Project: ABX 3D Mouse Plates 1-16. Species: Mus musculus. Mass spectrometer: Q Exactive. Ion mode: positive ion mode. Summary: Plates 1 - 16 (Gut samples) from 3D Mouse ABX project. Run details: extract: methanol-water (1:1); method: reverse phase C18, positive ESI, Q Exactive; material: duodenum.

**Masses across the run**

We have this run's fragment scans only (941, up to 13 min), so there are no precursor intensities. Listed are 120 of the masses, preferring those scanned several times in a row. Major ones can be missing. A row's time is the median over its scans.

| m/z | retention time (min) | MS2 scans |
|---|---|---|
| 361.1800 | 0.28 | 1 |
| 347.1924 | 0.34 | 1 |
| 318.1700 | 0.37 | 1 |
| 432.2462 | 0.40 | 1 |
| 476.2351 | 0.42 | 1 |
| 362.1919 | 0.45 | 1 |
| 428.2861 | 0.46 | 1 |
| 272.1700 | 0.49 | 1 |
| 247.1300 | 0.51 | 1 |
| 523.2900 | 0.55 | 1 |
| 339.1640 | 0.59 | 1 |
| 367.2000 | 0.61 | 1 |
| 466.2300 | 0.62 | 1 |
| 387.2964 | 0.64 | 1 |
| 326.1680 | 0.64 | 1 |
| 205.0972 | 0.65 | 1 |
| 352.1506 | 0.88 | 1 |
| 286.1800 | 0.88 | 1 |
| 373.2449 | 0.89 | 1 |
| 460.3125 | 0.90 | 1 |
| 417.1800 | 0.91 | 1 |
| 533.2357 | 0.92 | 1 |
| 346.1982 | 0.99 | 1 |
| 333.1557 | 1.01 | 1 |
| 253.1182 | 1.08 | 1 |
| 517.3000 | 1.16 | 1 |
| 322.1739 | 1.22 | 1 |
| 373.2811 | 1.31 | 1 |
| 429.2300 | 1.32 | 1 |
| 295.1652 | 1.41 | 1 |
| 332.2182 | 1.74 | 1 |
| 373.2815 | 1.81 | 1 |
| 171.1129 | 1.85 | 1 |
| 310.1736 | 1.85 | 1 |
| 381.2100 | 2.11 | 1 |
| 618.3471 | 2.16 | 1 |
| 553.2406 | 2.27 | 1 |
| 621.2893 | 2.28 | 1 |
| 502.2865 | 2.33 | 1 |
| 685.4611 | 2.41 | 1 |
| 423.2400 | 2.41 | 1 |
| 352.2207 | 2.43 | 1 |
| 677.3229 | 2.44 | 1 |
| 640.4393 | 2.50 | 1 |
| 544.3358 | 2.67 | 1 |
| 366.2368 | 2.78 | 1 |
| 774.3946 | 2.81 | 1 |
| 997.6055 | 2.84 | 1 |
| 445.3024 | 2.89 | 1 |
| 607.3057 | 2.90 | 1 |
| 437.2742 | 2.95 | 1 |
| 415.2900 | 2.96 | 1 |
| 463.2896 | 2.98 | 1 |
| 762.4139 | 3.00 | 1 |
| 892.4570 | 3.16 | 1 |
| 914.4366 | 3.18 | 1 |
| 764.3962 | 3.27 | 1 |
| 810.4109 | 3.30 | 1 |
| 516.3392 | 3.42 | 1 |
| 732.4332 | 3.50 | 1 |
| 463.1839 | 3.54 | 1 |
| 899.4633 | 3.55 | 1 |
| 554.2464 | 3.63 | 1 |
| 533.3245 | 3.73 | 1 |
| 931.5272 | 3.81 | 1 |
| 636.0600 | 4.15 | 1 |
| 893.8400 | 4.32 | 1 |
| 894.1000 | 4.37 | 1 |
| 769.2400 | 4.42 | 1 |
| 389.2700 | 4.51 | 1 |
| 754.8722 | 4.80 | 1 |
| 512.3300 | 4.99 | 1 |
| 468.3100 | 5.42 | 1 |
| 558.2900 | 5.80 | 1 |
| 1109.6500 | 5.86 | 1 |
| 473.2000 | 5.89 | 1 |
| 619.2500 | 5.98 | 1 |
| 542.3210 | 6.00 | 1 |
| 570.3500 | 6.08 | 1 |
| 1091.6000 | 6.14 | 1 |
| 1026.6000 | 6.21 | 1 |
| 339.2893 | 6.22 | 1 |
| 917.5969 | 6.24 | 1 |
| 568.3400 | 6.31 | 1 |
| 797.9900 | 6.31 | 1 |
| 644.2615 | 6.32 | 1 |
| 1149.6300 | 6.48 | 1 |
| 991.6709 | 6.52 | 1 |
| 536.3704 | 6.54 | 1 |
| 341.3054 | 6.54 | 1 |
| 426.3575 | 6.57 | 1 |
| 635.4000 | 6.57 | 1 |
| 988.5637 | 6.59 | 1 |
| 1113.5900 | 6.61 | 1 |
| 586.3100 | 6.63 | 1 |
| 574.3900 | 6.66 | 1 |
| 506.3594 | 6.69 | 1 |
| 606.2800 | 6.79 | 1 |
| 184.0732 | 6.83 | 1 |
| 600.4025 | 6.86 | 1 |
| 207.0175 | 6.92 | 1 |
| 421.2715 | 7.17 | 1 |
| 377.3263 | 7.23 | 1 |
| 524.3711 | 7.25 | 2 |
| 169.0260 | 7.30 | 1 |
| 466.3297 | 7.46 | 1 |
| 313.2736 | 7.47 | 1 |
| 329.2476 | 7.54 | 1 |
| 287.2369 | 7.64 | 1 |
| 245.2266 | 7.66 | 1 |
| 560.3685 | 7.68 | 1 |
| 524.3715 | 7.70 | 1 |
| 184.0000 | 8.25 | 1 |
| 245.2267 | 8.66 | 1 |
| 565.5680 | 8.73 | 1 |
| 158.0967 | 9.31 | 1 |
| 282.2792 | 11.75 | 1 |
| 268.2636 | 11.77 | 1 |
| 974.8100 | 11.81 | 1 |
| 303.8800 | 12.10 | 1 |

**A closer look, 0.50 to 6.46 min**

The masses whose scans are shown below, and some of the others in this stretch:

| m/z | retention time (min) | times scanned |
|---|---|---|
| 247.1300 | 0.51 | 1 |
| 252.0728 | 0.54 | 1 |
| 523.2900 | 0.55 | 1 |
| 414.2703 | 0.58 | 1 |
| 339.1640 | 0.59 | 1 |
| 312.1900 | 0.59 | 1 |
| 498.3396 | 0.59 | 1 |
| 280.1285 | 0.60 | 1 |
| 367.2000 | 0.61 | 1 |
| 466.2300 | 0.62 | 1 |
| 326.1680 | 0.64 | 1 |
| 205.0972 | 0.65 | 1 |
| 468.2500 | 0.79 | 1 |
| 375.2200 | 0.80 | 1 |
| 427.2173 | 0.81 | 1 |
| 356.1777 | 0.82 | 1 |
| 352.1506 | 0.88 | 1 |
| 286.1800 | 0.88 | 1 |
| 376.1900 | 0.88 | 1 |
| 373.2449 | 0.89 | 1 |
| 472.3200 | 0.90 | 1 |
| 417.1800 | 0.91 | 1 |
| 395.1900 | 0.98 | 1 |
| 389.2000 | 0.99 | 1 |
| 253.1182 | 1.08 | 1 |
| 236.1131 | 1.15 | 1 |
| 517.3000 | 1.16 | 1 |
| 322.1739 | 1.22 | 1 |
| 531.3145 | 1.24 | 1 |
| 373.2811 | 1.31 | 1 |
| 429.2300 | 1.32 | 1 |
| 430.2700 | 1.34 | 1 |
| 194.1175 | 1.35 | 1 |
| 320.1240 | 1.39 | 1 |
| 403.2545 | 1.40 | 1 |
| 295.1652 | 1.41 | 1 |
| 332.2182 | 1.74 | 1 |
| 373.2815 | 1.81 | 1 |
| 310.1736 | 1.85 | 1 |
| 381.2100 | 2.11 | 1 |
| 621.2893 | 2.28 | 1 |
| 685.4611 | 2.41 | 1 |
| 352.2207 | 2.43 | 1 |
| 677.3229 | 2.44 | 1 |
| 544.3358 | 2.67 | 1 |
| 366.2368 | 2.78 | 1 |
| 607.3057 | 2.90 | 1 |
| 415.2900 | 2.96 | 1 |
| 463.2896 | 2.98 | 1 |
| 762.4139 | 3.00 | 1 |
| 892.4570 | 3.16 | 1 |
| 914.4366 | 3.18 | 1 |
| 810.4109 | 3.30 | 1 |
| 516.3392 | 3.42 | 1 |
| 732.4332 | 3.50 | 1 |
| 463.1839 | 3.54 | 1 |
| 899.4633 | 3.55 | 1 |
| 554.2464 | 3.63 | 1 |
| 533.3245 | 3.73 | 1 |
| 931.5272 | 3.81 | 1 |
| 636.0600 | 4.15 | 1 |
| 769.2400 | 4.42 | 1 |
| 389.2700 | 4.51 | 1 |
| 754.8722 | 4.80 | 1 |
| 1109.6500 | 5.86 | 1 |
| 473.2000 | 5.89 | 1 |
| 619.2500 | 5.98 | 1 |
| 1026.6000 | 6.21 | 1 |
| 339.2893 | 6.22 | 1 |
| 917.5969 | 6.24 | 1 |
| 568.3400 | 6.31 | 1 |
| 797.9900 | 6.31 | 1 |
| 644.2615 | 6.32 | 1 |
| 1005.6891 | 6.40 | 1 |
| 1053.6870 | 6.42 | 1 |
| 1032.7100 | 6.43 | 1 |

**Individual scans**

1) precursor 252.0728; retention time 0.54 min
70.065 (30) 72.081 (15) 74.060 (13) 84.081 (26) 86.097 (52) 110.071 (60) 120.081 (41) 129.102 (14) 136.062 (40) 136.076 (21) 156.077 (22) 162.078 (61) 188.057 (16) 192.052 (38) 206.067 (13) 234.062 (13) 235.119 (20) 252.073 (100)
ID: Composition C9H10N5O4+; not identified further.
Assigned peaks:
110.071 C5H8N3+
136.062 C5H6N5+
156.077 C6H10N3O2+ (loss of C3N2O2)
162.078 C7H8N5+ (loss of C2H2O4)
188.057 C8H6N5O+ (loss of CH2O2 + H2O)
192.052 C7H6N5O2+ (loss of C2H4O2)
206.067 C8H8N5O2+ (loss of CH2O2)
234.062 C9H8N5O3+ (loss of H2O)
252.073 precursor

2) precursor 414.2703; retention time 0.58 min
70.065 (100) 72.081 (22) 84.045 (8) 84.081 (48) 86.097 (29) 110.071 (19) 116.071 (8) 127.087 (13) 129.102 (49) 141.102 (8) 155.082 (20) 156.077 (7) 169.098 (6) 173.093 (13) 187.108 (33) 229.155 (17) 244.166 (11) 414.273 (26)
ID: Likely formula C19H35N5O5 ([M+H]+, ion C19H36N5O5+).
Assigned peaks:
70.065 C4H8N+
72.081 C4H10N+
84.045 C4H6NO+
84.081 C5H10N+
86.097 C5H12N+
110.071 C5H8N3+
116.071 C5H10NO2+
127.087 C6H11N2O+
141.102 C7H13N2O+
155.082 C7H11N2O2+
156.077 C6H10N3O2+
169.098 C8H13N2O2+
173.093 C7H13N2O3+
187.108 C8H15N2O3+
229.155 C11H21N2O3+
244.166 C11H22N3O3+
414.273 precursor
Candidates for C19H35N5O5 [M+H]+, with the chance of each:
CC(C)CC(N)C(=O)NCC(=O)N1CCCC1C(=O)NC(CCCCN)C(=O)O (in silico), p=0.13
CCC(C)C(N)C(=O)NCC(=O)N1CCCC1C(=O)NC(CCCCN)C(=O)O (in silico), p=0.06
something else, p=0.81

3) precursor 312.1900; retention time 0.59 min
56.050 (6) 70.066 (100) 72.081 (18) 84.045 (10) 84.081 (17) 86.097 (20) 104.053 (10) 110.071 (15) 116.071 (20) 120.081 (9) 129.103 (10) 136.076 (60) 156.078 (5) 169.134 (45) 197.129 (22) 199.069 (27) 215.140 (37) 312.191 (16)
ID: Likely formula C15H25N3O4 ([M+H]+, ion C15H26N3O4+).
Assigned peaks:
56.050 C3H6N+
70.066 C4H8N+
72.081 C4H10N+
84.045 C4H6NO+
84.081 C5H10N+
86.097 C5H12N+
110.071 C5H8N3+
116.071 C5H10NO2+
120.081 C8H10N+
136.076 C8H10NO+
156.078 C6H10N3O2+
169.134 C9H17N2O+
197.129 C10H17N2O2+
215.140 C10H19N2O3+ (loss of C5H7NO)
312.191 precursor

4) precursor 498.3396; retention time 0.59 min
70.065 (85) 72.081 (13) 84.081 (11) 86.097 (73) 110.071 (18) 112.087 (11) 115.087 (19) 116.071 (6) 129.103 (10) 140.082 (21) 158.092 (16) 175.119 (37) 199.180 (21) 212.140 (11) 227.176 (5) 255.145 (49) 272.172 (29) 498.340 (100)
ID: Composition C23H44N7O5+; not identified further. Likely class: Polypeptides.
Assigned peaks:
70.065 C4H8N+
72.081 C4H10N+
84.081 C5H10N+
86.097 C5H12N+
110.071 C5H8N3+
112.087 C5H10N3+
115.087 C5H11N2O+
116.071 C5H10NO2+
140.082 C6H10N3O+
158.092 C6H12N3O2+
175.119 C6H15N4O2+
199.180 C11H23N2O+
212.140 C10H18N3O2+
227.176 C12H23N2O2+
255.145 C11H19N4O3+
272.172 C11H22N5O3+
498.340 precursor

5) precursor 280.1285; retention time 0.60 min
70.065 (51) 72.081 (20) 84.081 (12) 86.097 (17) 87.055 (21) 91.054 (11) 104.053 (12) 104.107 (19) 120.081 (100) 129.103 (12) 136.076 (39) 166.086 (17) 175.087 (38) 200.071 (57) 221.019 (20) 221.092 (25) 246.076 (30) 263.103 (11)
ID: [M+H]+ of C13H17N3O4. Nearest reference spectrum asparaginyl-phenylalanine, c1cccc(CC(NC(=O)C(N)CC(N)=O)C(=O)O)c1; the fit is partial, so an isomer is as likely.
Assigned peaks:
70.065 C4H8N+
72.081 C4H10N+
84.081 C5H10N+
86.097 C5H12N+
87.055 C3H7N2O+
91.054 C7H7+
120.081 C8H10N+
166.086 C9H12NO2+
175.087 C10H11N2O+
200.071 C12H10NO2+
221.092 C11H13N2O3+ (loss of C2H5NO)
263.103 C13H15N2O4+ (loss of NH3)

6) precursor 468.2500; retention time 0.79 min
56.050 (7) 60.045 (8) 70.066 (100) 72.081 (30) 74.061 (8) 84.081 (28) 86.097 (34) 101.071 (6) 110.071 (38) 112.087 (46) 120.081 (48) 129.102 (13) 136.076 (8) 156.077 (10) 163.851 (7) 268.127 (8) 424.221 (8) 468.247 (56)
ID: By mass alone: 136.076 C8H10NO+, 120.081 C8H10N+, 112.087 C5H10N3+, 110.071 C5H8N3+, 101.071 C4H9N2O+, 86.097 C5H12N+, 84.081 C5H10N+, 74.061 C3H8NO+, 72.081 C4H10N+, 70.066 C4H8N+, 60.045 C2H6NO+, 56.050 C3H6N+. Tentative formulas, best first: C26H34N3O5+, score 0.22. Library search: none.

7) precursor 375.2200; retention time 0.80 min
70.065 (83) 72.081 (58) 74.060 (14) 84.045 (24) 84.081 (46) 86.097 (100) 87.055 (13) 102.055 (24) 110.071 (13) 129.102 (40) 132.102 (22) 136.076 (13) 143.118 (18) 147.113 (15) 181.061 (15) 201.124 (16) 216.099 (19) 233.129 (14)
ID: By mass alone: 147.113 C6H15N2O2+, 143.118 C7H15N2O+, 136.076 C8H10NO+, 110.071 C5H8N3+, 102.055 C4H8NO2+, 87.055 C3H7N2O+, 86.097 C5H12N+, 84.081 C5H10N+, 84.045 C4H6NO+, 74.060 C3H8NO+, 72.081 C4H10N+, 70.065 C4H8N+. No formula scored well. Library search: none.

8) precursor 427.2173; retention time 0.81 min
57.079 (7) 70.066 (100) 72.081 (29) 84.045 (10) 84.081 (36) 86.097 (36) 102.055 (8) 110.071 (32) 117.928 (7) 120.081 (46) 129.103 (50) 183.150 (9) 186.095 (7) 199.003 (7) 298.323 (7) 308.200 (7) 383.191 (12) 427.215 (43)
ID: Tentative composition C19H31N4O7+. Another ion of the same compound would help confirm this.
Assigned peaks:
70.066 C4H8N+
72.081 C4H10N+
84.045 C4H6NO+
84.081 C5H10N+
86.097 C5H12N+
102.055 C4H8NO2+
110.071 C5H8N3+
120.081 C8H10N+
183.150 C10H19N2O+
427.215 precursor

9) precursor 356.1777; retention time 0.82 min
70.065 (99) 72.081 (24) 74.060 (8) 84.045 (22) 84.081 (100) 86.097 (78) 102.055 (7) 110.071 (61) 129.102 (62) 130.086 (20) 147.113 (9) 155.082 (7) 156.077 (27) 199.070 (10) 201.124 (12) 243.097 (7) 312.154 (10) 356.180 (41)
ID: Likely formula C14H27N3O6 ([M+Na]+, ion C14H27N3NaO6+).
Assigned peaks:
70.065 C4H8N+
72.081 C4H10N+
74.060 C3H8NO+
84.045 C4H6NO+
84.081 C5H10N+
86.097 C5H12N+
102.055 C4H8NO2+
110.071 C5H8N3+
130.086 C6H12NO2+
147.113 C6H15N2O2+
155.082 C7H11N2O2+
156.077 C6H10N3O2+
199.070 C6H12N2NaO4+
201.124 C9H17N2O3+
243.097 C10H15N2O5+
312.154 C12H23N3NaO5+ (loss of C2H4O)
356.180 precursor

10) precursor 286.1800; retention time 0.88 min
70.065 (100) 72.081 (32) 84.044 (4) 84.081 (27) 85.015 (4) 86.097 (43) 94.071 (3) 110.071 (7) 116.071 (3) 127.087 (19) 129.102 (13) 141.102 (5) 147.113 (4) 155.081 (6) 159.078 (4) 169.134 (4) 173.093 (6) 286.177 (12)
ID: Tentative formulas, best first: C18H24NO2+, score 0.72. Top candidate: [M+H]+ of C18H23NO2. Under C18H24NO2+: fragment formulas: 86.097 C5H12N+, 84.081 C5H10N+, 72.081 C4H10N+, 70.065 C4H8N+. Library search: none.

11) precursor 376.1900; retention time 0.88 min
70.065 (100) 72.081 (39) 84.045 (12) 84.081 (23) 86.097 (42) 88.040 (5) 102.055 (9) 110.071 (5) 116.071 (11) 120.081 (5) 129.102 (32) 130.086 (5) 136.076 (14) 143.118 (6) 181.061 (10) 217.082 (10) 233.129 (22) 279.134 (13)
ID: Tentative formulas, best first: C16H30N3O5S+, score 0.54. Top candidate: [M+H]+ of C16H29N3O5S. Under C16H30N3O5S+: assigned ions: 279.134 C14H19N2O4+, 233.129 C13H17N2O2+, 217.082 C8H13N2O5+, 181.061 C8H9N2O3+, 143.118 C7H15N2O+, 136.076 C8H10NO+, 130.086 C6H12NO2+, 120.081 C8H10N+, 116.071 C5H10NO2+, 110.071 C5H8N3+, 102.055 C4H8NO2+, 88.040 C3H6NO2+, 86.097 C5H12N+, 84.081 C5H10N+, 84.045 C4H6NO+, 72.081 C4H10N+, 70.065 C4H8N+. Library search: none.

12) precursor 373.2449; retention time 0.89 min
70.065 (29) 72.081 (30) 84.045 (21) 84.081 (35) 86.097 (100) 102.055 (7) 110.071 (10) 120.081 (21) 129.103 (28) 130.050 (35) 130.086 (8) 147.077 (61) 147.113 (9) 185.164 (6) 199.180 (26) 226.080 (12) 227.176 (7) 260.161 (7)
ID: Tentatively Ile-Ile-Gln, CCC(C)C(N)C(=O)NC(C(=O)NC(CCC(N)=O)C(=O)O)C(C)CC or a related isomer (C17H32N4O5, [M+H]+).
Assigned peaks:
70.065 C4H8N+
72.081 C4H10N+
84.045 C4H6NO+
84.081 C5H10N+
86.097 C5H12N+
102.055 C4H8NO2+
110.071 C5H8N3+
120.081 C8H10N+
130.050 C5H8NO3+
130.086 C6H12NO2+
147.077 C5H11N2O3+
147.113 C6H15N2O2+
185.164 C10H21N2O+
199.180 C11H23N2O+
227.176 C12H23N2O2+
260.161 C11H22N3O4+
Candidates for C17H32N4O5 [M+H]+, with the chance of each:
Ile-Ile-Gln, CCC(C)C(N)C(=O)NC(C(=O)NC(CCC(N)=O)C(=O)O)C(C)CC, p=0.16
Ile-Leu-Gln, CCC(C)C(N)C(=O)NC(CC(C)C)C(=O)NC(CCC(N)=O)C(=O)O, p=0.05
Leu-Ile-Gln, CCC(C)C(NC(=O)C(N)CC(C)C)C(=O)NC(CCC(N)=O)C(=O)O, p=0.04
Leu-Leu-Gln, CC(C)CC(N)C(=O)NC(CC(C)C)C(=O)NC(CCC(N)=O)C(=O)O, p=0.04
something else, p=0.71

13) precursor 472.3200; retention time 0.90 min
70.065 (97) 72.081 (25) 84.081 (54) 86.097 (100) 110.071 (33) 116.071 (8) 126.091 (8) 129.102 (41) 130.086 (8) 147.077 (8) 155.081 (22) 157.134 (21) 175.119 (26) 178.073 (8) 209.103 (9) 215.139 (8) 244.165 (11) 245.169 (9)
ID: By mass alone: 157.134 C8H17N2O+, 155.081 C7H11N2O2+, 147.077 C5H11N2O3+, 130.086 C6H12NO2+, 116.071 C5H10NO2+, 110.071 C5H8N3+, 86.097 C5H12N+, 84.081 C5H10N+, 72.081 C4H10N+, 70.065 C4H8N+. No formula scored well. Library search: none.

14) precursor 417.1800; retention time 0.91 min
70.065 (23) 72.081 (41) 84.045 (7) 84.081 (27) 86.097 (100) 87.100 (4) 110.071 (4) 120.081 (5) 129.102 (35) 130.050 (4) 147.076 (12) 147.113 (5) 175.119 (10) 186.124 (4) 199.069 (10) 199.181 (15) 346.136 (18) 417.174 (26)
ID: Tentative composition C17H29N4O6S+. Another ion of the same compound would help confirm this.
Assigned peaks:
70.065 C4H8N+
72.081 C4H10N+
84.045 C4H6NO+
84.081 C5H10N+
86.097 C5H12N+
110.071 C5H8N3+
120.081 C8H10N+
147.076 C5H11N2O3+
147.113 C6H15N2O2+
175.119 C6H15N4O2+
186.124 C8H16N3O2+
199.181 C11H23N2O+

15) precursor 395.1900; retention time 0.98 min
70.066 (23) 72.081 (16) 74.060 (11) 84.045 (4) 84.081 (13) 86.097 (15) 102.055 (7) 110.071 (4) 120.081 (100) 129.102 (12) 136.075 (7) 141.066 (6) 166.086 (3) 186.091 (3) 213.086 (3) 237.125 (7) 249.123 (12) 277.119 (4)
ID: By mass alone: 141.066 C6H9N2O2+, 120.081 C8H10N+, 102.055 C4H8NO2+, 86.097 C5H12N+, 84.081 C5H10N+, 74.060 C3H8NO+, 72.081 C4H10N+, 70.066 C4H8N+. No formula scored well. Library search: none.

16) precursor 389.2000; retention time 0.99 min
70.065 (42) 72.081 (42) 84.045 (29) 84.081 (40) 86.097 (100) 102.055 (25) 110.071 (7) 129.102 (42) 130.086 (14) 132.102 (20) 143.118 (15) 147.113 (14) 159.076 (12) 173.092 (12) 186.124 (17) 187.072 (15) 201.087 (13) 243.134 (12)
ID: By mass alone: 173.092 C7H13N2O3+, 159.076 C6H11N2O3+, 147.113 C6H15N2O2+, 143.118 C7H15N2O+, 132.102 C6H14NO2+, 130.086 C6H12NO2+, 110.071 C5H8N3+, 102.055 C4H8NO2+, 86.097 C5H12N+, 84.081 C5H10N+, 84.045 C4H6NO+, 72.081 C4H10N+, 70.065 C4H8N+. No formula scored well. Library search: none.

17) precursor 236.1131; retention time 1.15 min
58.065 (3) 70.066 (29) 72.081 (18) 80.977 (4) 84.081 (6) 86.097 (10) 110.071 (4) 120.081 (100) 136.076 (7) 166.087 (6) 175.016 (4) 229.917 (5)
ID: Composition C9H18NO6+; not identified further. A better scan would help confirm this.

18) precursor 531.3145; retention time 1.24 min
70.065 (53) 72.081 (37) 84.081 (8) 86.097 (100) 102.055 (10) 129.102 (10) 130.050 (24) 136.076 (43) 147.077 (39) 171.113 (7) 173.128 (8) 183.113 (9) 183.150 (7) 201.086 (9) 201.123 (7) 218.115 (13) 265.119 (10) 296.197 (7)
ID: Likely formula C23H42N6O8 ([M+H]+, ion C23H43N6O8+). Another ion of the same compound would help confirm this.
Assigned peaks:
70.065 C4H8N+
72.081 C4H10N+
84.081 C5H10N+
86.097 C5H12N+
102.055 C4H8NO2+
130.050 C5H8NO3+
136.076 C8H10NO+
147.077 C5H11N2O3+
171.113 C8H15N2O2+
183.113 C9H15N2O2+
183.150 C10H19N2O+
201.086 C8H13N2O4+
296.197 C15H26N3O3+

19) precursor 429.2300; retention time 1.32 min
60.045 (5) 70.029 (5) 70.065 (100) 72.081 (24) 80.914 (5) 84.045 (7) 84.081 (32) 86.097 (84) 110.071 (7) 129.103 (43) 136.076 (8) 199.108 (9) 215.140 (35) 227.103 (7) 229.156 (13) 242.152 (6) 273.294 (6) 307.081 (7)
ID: Tentative composition C17H34N4NaO7+. Another ion of the same compound would help confirm this.
Assigned peaks:
60.045 C2H6NO+
70.029 C3H4NO+
70.065 C4H8N+
72.081 C4H10N+
84.045 C4H6NO+
84.081 C5H10N+
86.097 C5H12N+
110.071 C5H8N3+
136.076 C8H10NO+
199.108 C9H15N2O3+
215.140 C10H19N2O3+
227.103 C10H15N2O4+

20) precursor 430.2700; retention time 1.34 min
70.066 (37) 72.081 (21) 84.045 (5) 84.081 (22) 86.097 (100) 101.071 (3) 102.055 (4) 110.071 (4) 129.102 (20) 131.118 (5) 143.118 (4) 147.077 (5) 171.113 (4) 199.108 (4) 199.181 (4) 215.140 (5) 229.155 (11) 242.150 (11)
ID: Tentative formulas, best first: C24H36N3O4+, score 0.65. Top candidate: [M+H]+ of C24H35N3O4. Under C24H36N3O4+: peaks explained: 242.150 C11H20N3O3+, 229.155 C11H21N2O3+, 215.140 C10H19N2O3+, 199.108 C9H15N2O3+, 147.077 C5H11N2O3+, 131.118 C6H15N2O+, 86.097 C5H12N+, 84.081 C5H10N+, 84.045 C4H6NO+, 72.081 C4H10N+, 70.066 C4H8N+. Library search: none.

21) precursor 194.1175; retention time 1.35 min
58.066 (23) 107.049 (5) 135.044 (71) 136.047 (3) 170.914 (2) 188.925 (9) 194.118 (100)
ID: Tentatively (4-carboxyphenyl)methyl-trimethylazanium, C[N+](C)(C)Cc1ccc(C(=O)O)cc1 (C11H16NO2, [M]+).
Assigned peaks:
58.066 C3H8N+
107.049 C7H7O+ (loss of C4H9NO)
135.044 C8H7O2+ (loss of C3H9N)
194.118 precursor
Candidates for C11H16NO2 [M]+, with the chance of each:
(4-carboxyphenyl)methyl-trimethylazanium, C[N+](C)(C)Cc1ccc(C(=O)O)cc1, p=0.57
(3-carboxyphenyl)methyl-trimethylazanium, C[N+](C)(C)Cc1cccc(C(=O)O)c1, p=0.06
something else, p=0.37

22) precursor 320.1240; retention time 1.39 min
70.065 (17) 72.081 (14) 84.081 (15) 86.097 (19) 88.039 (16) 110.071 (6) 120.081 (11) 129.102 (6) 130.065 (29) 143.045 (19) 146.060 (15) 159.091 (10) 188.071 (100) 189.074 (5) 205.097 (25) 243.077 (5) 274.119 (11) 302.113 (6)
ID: Likely aspartyltryptophan, NC(CC(=O)O)C(=O)NC(Cc1c[nH]c2ccccc12)C(=O)O or a close isomer (C15H17N3O5, [M+H]+).
Assigned peaks:
70.065 C4H8N+
72.081 C4H10N+
84.081 C5H10N+
86.097 C5H12N+
88.039 C3H6NO2+
110.071 C5H8N3+
120.081 C8H10N+
130.065 C9H8N+
143.045 C5H7N2O3+
146.060 C9H8NO+
159.091 C10H11N2+
188.071 C11H10NO2+
205.097 C11H13N2O2+
243.077 C13H11N2O3+ (loss of C2H7NO2)
274.119 C14H16N3O3+ (loss of CH2O2)
302.113 C15H16N3O4+ (loss of H2O)

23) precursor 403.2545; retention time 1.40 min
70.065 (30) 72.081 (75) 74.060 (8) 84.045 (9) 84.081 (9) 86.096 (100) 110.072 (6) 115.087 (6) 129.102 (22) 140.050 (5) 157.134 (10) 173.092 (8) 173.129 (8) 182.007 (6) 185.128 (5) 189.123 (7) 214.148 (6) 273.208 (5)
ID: Likely formula C18H34N4O6 ([M+H]+, ion C18H35N4O6+). A better scan would help confirm this.
Assigned peaks:
70.065 C4H8N+
72.081 C4H10N+
74.060 C3H8NO+
84.045 C4H6NO+
84.081 C5H10N+
86.096 C5H12N+
110.072 C5H8N3+
115.087 C5H11N2O+
140.050 C10H6N+
157.134 C8H17N2O+
173.092 C7H13N2O3+
173.129 C8H17N2O2+
185.128 C9H17N2O2+
189.123 C8H17N2O3+
273.208 C16H25N4+

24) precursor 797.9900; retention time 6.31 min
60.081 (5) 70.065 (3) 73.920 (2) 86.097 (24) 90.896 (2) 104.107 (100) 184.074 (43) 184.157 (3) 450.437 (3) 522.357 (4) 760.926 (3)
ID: By mass alone: 104.107 C5H14NO+, 86.097 C5H12N+, 60.081 C3H10N+. No formula scored well. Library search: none.

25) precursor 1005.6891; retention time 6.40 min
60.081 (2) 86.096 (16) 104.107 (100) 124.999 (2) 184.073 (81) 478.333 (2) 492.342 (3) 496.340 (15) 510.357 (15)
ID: By mass alone: 104.107 C5H14NO+, 86.096 C5H12N+. No formula scored well. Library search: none.

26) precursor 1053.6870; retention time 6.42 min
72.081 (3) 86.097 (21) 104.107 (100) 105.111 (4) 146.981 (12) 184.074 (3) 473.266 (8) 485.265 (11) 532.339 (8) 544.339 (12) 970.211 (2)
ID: By mass alone: 104.107 C5H14NO+, 86.097 C5H12N+. No formula scored well. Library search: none.

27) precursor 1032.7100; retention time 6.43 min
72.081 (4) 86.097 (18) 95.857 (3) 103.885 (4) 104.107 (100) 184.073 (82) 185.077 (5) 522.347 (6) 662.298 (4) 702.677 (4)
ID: By mass alone: 104.107 C5H14NO+, 86.097 C5H12N+. No formula scored well. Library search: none.

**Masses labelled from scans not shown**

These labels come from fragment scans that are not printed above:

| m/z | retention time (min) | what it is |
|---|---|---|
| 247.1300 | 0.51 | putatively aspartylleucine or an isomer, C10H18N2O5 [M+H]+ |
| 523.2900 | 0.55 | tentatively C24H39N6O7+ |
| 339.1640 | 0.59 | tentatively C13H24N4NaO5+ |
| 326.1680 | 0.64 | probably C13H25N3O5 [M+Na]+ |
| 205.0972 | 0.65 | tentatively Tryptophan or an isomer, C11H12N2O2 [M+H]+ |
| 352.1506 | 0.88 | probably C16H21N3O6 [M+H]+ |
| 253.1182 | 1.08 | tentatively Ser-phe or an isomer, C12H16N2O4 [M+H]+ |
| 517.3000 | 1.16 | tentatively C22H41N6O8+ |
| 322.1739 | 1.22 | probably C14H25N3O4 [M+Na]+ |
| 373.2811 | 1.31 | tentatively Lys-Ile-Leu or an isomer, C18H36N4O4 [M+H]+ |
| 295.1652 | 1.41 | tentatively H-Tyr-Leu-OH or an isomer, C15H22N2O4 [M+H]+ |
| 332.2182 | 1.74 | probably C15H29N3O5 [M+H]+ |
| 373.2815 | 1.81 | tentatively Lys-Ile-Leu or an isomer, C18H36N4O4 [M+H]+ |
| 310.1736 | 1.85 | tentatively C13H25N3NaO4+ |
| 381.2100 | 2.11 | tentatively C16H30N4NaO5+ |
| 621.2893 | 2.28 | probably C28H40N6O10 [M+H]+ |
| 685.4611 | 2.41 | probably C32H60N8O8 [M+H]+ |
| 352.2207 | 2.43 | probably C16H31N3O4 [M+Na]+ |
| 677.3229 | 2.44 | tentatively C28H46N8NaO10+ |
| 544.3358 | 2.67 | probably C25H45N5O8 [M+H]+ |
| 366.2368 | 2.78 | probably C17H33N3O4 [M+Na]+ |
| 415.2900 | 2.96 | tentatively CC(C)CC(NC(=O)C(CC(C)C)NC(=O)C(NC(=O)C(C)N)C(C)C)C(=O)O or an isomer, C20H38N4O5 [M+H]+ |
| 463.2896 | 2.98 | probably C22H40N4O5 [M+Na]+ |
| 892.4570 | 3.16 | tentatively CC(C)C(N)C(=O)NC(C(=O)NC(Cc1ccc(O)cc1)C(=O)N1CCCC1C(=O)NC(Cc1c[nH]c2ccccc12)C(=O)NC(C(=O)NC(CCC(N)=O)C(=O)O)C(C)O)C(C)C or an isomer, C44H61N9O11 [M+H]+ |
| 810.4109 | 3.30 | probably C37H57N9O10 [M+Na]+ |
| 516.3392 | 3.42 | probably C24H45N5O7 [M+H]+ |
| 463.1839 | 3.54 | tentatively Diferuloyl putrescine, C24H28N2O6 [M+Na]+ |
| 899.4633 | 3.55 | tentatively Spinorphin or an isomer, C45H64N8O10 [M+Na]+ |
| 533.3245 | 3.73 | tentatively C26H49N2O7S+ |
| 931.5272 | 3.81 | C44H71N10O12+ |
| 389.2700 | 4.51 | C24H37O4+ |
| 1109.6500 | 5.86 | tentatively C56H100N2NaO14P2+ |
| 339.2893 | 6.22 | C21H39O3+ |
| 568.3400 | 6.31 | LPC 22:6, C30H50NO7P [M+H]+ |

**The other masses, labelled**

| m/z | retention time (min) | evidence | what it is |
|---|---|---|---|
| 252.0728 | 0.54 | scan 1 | C9H10N5O4+ |
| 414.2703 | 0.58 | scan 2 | probably C19H35N5O5 [M+H]+ |
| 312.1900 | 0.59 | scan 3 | probably C15H25N3O4 [M+H]+ |
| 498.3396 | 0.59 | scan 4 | C23H44N7O5+ |
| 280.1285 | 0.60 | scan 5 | tentatively asparaginyl-phenylalanine or an isomer, C13H17N3O4 [M+H]+ |
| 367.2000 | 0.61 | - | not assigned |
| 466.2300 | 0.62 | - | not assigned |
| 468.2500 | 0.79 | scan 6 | not assigned |
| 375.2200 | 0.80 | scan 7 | not assigned |
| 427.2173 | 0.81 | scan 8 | tentatively C19H31N4O7+ |
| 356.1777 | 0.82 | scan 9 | probably C14H27N3O6 [M+Na]+ |
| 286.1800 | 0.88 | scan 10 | not assigned |
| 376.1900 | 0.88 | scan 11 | not assigned |
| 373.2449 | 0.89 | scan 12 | tentatively Ile-Ile-Gln or an isomer, C17H32N4O5 [M+H]+ |
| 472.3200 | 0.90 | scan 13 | not assigned |
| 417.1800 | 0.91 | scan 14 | tentatively C17H29N4O6S+ |
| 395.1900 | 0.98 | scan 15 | not assigned |
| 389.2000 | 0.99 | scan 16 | not assigned |
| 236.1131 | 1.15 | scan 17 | probably C9H18NO6+ |
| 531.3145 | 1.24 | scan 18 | probably C23H42N6O8 [M+H]+ |
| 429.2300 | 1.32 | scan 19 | tentatively C17H34N4NaO7+ |
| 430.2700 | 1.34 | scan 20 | not assigned |
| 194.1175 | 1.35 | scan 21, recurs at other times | tentatively (4-carboxyphenyl)methyl-trimethylazanium, C11H16NO2 [M]+, usually a lab contaminant (perhaps background, or a peak's tail) |
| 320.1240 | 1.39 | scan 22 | likely aspartyltryptophan or an isomer, C15H17N3O5 [M+H]+ |
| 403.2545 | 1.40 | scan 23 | probably C18H34N4O6 [M+H]+ |
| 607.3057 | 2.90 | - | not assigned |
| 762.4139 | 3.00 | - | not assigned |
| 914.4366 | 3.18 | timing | probably [M+Na]+ of the molecule that gives 892.4570 (C44H61N9O11) |
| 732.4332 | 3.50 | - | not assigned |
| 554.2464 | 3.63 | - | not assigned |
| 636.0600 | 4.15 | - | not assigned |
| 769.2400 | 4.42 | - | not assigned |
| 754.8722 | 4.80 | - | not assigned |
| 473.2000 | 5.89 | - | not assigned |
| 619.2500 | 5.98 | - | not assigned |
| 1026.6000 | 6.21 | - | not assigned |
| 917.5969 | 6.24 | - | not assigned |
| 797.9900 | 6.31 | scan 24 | not assigned |
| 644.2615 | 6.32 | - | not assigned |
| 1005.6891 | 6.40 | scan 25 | not assigned |
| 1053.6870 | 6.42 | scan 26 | not assigned |
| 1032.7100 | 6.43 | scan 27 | not assigned |

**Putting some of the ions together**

- At 3.16 min, 2 masses probably come from one molecule, tentatively CC(C)C(N)C(=O)NC(C(=O)NC(Cc1ccc(O)cc1)C(=O)N1CCCC1C(=O)NC(Cc1c[nH]c2ccccc12)C(=O)NC(C(=O)NC(CCC(N)=O)C(=O)O)C(C)O)C(C)C or an isomer (C44H61N9O11): 892.4570 [M+H]+ and 914.4366 [M+Na]+.